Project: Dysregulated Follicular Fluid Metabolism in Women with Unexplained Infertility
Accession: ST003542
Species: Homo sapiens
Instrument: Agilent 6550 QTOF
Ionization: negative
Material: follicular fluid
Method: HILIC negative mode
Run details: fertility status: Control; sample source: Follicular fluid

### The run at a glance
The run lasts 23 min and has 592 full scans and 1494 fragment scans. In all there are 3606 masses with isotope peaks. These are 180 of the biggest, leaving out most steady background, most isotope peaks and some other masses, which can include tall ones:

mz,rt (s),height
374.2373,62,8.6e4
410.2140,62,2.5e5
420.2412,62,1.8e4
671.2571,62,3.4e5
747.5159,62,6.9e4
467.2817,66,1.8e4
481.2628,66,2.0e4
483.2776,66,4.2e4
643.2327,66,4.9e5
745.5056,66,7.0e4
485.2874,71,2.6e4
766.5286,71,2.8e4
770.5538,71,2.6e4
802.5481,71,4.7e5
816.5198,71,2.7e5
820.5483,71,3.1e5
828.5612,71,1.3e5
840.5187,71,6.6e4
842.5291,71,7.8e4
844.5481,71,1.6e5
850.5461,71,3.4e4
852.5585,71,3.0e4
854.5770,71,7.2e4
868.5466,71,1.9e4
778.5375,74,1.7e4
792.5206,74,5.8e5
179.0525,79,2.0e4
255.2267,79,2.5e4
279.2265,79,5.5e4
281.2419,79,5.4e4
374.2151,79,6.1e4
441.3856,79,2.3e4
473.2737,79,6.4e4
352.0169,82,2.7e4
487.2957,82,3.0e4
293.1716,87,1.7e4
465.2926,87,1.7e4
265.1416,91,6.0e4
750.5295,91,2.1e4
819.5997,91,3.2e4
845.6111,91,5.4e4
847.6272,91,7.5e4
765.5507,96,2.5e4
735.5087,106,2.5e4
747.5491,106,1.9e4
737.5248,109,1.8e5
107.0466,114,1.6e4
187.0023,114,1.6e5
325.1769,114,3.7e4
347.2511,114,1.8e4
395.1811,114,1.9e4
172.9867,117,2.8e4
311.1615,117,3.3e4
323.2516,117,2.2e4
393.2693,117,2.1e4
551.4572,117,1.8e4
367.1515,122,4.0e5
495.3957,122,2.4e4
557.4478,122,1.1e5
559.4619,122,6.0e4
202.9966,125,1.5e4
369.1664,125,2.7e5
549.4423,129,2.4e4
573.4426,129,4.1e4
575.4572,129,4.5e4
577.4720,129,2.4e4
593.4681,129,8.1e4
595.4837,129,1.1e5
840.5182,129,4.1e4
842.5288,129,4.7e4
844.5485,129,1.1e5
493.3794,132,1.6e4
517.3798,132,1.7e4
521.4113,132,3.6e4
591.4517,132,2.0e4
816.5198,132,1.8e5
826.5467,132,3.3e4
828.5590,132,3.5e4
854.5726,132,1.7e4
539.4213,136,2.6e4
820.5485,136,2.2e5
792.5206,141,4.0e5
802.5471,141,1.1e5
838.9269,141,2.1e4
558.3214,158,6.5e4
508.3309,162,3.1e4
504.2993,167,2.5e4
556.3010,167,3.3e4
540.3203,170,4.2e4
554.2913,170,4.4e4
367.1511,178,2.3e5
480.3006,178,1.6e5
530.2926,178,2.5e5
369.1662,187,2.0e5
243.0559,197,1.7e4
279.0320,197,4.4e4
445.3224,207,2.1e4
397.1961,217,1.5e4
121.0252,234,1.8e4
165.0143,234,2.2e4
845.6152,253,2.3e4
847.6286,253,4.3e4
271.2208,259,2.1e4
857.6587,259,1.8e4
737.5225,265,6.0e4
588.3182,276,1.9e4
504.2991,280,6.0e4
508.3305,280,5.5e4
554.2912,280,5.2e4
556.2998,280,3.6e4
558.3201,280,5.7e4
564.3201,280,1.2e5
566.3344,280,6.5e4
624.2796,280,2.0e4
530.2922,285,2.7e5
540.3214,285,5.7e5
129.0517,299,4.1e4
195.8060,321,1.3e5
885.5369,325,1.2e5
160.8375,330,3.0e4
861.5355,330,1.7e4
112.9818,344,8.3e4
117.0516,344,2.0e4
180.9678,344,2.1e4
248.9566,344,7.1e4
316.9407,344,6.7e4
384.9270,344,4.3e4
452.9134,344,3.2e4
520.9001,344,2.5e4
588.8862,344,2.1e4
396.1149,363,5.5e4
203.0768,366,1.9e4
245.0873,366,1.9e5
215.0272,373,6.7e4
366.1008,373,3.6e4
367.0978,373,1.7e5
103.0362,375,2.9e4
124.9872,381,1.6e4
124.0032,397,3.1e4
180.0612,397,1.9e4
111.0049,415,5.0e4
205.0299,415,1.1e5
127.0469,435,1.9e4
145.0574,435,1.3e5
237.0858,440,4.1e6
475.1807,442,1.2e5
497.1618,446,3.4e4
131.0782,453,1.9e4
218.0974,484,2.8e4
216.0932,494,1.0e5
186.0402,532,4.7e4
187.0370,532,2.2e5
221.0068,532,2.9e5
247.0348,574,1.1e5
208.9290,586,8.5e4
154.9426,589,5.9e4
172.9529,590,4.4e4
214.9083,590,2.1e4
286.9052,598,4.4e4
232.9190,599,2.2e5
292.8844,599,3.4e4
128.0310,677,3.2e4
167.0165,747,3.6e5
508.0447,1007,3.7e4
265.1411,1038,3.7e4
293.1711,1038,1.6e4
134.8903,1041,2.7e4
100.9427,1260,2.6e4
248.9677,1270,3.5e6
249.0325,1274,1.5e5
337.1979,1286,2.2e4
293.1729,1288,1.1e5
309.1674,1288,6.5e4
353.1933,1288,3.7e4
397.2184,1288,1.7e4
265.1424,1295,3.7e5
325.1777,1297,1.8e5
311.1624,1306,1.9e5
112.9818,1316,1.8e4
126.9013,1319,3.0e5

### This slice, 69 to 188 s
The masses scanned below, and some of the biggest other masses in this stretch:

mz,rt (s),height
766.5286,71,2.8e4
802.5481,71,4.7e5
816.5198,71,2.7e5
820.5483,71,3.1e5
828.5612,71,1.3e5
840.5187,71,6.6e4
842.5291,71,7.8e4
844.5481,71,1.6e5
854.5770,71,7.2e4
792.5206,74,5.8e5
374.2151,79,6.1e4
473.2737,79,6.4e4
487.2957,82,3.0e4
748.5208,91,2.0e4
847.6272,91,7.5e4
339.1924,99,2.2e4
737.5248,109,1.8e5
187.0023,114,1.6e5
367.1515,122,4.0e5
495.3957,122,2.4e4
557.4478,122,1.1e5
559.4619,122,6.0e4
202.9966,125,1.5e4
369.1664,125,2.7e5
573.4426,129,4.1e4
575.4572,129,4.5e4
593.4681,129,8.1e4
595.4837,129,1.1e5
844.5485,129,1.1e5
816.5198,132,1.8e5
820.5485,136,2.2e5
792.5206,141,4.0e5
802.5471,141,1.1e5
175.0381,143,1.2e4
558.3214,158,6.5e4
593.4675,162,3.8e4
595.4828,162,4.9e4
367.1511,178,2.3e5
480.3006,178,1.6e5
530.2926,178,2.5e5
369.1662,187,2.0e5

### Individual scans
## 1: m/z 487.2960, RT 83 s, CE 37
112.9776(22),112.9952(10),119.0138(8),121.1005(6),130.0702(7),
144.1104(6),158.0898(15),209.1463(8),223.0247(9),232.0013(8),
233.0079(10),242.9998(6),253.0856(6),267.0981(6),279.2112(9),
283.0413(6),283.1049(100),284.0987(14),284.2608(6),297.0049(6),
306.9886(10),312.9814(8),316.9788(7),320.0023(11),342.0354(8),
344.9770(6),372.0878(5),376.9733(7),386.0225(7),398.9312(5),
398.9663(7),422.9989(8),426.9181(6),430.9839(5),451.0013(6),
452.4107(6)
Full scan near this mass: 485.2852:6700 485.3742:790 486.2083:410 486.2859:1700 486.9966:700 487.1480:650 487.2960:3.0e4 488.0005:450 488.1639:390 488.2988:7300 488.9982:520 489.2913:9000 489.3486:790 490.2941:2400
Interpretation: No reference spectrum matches. No confident formula. Small ions: 121.1005 C9H13-.

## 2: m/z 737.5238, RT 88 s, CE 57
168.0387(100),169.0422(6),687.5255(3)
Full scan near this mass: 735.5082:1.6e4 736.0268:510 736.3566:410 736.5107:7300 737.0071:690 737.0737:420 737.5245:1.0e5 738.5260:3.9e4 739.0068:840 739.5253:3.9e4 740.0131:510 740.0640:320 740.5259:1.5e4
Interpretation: Best ion formula, uncertain: C39H77ClN2O6P-. What was isolated is the M+2 isotope of that ion.

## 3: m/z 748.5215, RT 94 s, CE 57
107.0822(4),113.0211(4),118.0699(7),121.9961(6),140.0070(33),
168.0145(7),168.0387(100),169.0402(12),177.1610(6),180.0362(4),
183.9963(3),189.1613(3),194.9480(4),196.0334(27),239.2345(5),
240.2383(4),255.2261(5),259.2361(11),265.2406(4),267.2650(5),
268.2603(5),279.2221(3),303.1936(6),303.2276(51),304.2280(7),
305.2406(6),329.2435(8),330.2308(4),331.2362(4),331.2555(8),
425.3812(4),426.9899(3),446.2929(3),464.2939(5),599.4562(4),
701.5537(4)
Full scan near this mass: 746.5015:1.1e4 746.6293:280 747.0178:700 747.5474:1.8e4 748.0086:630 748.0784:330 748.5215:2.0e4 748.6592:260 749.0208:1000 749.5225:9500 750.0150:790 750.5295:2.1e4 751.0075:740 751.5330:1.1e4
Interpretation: Best ion formula, uncertain: C43H75NO7P-. Some main peaks are unassigned, so the spectrum may be mixed.

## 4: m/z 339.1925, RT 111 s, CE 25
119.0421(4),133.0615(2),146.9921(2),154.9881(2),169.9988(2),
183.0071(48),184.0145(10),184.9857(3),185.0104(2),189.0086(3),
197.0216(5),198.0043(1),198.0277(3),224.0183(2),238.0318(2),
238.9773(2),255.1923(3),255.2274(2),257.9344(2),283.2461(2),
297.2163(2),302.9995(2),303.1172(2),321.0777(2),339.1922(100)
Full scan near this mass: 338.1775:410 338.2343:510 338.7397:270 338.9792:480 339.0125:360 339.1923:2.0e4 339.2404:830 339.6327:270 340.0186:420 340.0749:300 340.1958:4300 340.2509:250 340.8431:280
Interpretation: Best ion formula, uncertain: C22H27O3-. A better scan would help confirm this. Confidence 0.78.

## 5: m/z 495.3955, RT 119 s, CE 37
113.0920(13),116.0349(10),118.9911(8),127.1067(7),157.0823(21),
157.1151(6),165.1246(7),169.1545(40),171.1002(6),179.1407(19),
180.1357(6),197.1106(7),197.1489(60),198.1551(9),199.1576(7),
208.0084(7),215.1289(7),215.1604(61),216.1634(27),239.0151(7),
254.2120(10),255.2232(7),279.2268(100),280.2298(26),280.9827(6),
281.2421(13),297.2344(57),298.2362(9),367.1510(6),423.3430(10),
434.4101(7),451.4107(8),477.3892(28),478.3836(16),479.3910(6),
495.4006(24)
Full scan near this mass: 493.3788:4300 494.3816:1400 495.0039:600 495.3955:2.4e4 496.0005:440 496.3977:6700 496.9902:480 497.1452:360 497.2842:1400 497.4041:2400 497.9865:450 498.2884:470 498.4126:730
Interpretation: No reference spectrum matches. No confident formula. Small ions: 116.0349 C4H6NO3-.

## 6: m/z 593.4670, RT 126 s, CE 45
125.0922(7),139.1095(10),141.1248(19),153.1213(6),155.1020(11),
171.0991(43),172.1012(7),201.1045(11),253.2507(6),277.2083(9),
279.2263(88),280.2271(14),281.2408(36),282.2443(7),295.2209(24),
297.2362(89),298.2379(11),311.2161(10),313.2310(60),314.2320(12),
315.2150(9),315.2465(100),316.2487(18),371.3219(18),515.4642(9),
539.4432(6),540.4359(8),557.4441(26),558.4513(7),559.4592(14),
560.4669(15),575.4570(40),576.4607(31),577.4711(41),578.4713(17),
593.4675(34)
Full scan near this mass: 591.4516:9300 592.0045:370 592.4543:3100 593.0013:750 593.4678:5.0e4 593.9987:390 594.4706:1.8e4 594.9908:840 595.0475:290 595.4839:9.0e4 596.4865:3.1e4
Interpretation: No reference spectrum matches. No confident formula. Losses from the precursor: H2O to 575.4570, 2 H2O to 557.4441.

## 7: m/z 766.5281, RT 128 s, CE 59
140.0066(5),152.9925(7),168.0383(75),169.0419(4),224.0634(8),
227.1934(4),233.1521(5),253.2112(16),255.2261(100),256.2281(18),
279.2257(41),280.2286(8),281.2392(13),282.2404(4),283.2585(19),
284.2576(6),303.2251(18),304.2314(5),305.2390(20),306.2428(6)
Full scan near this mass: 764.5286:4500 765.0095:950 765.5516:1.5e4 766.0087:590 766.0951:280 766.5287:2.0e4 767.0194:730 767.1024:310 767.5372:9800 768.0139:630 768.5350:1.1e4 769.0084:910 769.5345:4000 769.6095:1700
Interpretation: Composition C43H77NO8P-; not identified further.

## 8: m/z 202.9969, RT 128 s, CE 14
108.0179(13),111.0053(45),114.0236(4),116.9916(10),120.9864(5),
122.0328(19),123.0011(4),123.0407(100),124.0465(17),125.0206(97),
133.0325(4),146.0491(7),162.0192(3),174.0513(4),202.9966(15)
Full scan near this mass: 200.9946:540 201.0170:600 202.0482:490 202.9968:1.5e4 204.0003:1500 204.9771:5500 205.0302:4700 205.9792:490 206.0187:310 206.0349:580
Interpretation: Best ion formula, uncertain: C5H4ClN4O3-. Another ion of the same compound would help confirm this. Some main peaks are unassigned, so the spectrum may be mixed.

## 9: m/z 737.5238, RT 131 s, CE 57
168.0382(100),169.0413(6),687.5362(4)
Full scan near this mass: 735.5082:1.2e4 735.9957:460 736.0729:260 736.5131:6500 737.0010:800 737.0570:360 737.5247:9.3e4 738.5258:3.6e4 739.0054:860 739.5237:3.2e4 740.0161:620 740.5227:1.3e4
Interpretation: Best ion formula, uncertain: C39H77ClN2O6P-. What was isolated is the M+2 isotope of that ion.

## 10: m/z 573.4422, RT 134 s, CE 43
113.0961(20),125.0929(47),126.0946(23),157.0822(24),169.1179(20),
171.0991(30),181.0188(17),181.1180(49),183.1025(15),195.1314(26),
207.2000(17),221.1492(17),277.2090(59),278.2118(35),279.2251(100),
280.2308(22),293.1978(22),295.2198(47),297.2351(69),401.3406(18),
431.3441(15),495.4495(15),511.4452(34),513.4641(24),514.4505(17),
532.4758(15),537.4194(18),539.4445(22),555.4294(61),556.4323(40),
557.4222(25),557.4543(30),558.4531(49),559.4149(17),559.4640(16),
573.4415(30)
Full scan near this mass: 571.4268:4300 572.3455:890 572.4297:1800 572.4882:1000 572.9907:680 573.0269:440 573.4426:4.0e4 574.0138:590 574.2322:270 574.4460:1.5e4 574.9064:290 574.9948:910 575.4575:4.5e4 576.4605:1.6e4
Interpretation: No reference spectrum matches. No confident formula. Losses from the precursor: H2O to 555.4294, 2 H2O to 537.4194.

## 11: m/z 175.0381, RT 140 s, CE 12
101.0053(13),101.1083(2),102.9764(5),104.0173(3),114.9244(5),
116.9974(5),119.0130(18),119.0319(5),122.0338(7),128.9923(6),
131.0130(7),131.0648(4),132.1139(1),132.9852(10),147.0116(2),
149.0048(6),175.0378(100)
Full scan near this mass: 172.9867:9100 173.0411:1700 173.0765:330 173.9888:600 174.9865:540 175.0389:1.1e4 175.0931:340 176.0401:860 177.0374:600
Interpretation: Best ion formula, uncertain: C10H7O3-. A better scan would help confirm this.

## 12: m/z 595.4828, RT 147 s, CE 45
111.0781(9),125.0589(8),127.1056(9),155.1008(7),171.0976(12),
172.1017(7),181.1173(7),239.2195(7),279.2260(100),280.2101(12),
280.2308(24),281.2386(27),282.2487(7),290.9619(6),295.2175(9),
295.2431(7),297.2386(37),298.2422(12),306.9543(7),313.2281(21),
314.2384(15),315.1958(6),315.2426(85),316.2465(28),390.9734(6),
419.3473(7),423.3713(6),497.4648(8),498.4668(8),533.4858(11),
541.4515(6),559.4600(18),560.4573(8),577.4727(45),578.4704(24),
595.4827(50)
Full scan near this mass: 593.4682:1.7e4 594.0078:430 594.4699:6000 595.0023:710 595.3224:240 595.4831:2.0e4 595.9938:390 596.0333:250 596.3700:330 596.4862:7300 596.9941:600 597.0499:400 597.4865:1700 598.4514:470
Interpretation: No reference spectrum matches. No confident formula. Losses from the precursor: H2O to 577.4727, 2 H2O to 559.4600.

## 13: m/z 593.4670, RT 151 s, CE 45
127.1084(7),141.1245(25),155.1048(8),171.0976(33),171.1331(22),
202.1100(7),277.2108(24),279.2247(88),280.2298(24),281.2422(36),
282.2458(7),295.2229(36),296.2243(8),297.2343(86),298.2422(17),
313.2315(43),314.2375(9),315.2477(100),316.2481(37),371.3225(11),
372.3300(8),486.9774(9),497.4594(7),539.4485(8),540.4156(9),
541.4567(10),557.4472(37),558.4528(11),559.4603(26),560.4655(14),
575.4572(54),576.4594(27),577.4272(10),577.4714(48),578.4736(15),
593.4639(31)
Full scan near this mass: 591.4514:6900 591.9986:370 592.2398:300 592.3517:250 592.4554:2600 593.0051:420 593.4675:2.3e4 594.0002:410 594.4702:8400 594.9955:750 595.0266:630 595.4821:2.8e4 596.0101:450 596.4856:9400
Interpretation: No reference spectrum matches. No confident formula. Losses from the precursor: H2O to 575.4572, 2 H2O to 557.4472.

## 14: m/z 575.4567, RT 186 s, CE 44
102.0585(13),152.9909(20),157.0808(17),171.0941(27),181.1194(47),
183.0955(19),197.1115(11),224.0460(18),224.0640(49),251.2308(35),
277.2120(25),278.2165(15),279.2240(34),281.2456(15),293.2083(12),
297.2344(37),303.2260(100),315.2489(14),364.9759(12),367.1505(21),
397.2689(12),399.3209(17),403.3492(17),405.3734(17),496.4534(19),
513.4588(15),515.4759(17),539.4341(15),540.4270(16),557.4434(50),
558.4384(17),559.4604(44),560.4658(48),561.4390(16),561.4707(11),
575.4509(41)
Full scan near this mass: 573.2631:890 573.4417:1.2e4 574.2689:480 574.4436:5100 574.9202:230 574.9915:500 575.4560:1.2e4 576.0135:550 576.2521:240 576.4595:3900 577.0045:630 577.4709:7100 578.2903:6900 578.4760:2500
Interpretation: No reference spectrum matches. No confident formula. Losses from the precursor: H2O to 557.4434, 2 H2O to 539.4341.

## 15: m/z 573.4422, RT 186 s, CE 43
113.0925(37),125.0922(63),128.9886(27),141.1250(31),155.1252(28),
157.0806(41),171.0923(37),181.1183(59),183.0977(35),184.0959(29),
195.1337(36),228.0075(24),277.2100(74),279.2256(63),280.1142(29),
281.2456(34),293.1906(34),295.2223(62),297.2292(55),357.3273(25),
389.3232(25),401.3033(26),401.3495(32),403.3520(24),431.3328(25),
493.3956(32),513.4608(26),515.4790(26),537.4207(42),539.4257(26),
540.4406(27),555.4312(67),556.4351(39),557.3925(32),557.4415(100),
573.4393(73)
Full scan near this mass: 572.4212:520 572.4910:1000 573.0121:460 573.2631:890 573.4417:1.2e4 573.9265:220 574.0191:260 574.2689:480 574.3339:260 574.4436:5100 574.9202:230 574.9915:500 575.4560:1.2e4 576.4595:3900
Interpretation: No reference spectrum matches. No confident formula. Losses from the precursor: H2O to 555.4312, 2 H2O to 537.4207.

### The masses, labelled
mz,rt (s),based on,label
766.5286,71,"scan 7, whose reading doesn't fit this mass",unknown
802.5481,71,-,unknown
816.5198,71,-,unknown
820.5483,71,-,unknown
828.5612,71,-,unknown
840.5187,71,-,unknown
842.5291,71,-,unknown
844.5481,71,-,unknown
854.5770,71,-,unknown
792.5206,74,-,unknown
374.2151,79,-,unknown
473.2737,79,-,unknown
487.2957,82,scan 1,unknown
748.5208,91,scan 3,tentatively C43H75NO7P- (the spectrum may be mixed)
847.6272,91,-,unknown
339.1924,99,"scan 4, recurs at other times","tentatively C22H27O3- (perhaps background, or a peak's tail)"
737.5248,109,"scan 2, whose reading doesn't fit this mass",unknown
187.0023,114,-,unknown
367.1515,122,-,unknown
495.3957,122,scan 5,unknown
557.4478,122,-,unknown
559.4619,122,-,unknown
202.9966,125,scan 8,tentatively C5H4ClN4O3- (the spectrum may be mixed)
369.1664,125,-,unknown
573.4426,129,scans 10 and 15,unknown
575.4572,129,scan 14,unknown
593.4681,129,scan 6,unknown
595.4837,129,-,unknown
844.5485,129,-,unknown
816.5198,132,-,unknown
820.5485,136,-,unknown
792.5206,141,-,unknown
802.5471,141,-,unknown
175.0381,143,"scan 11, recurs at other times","tentatively C10H7O3- (perhaps background, or a peak's tail)"
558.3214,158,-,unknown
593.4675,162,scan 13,unknown
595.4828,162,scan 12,unknown
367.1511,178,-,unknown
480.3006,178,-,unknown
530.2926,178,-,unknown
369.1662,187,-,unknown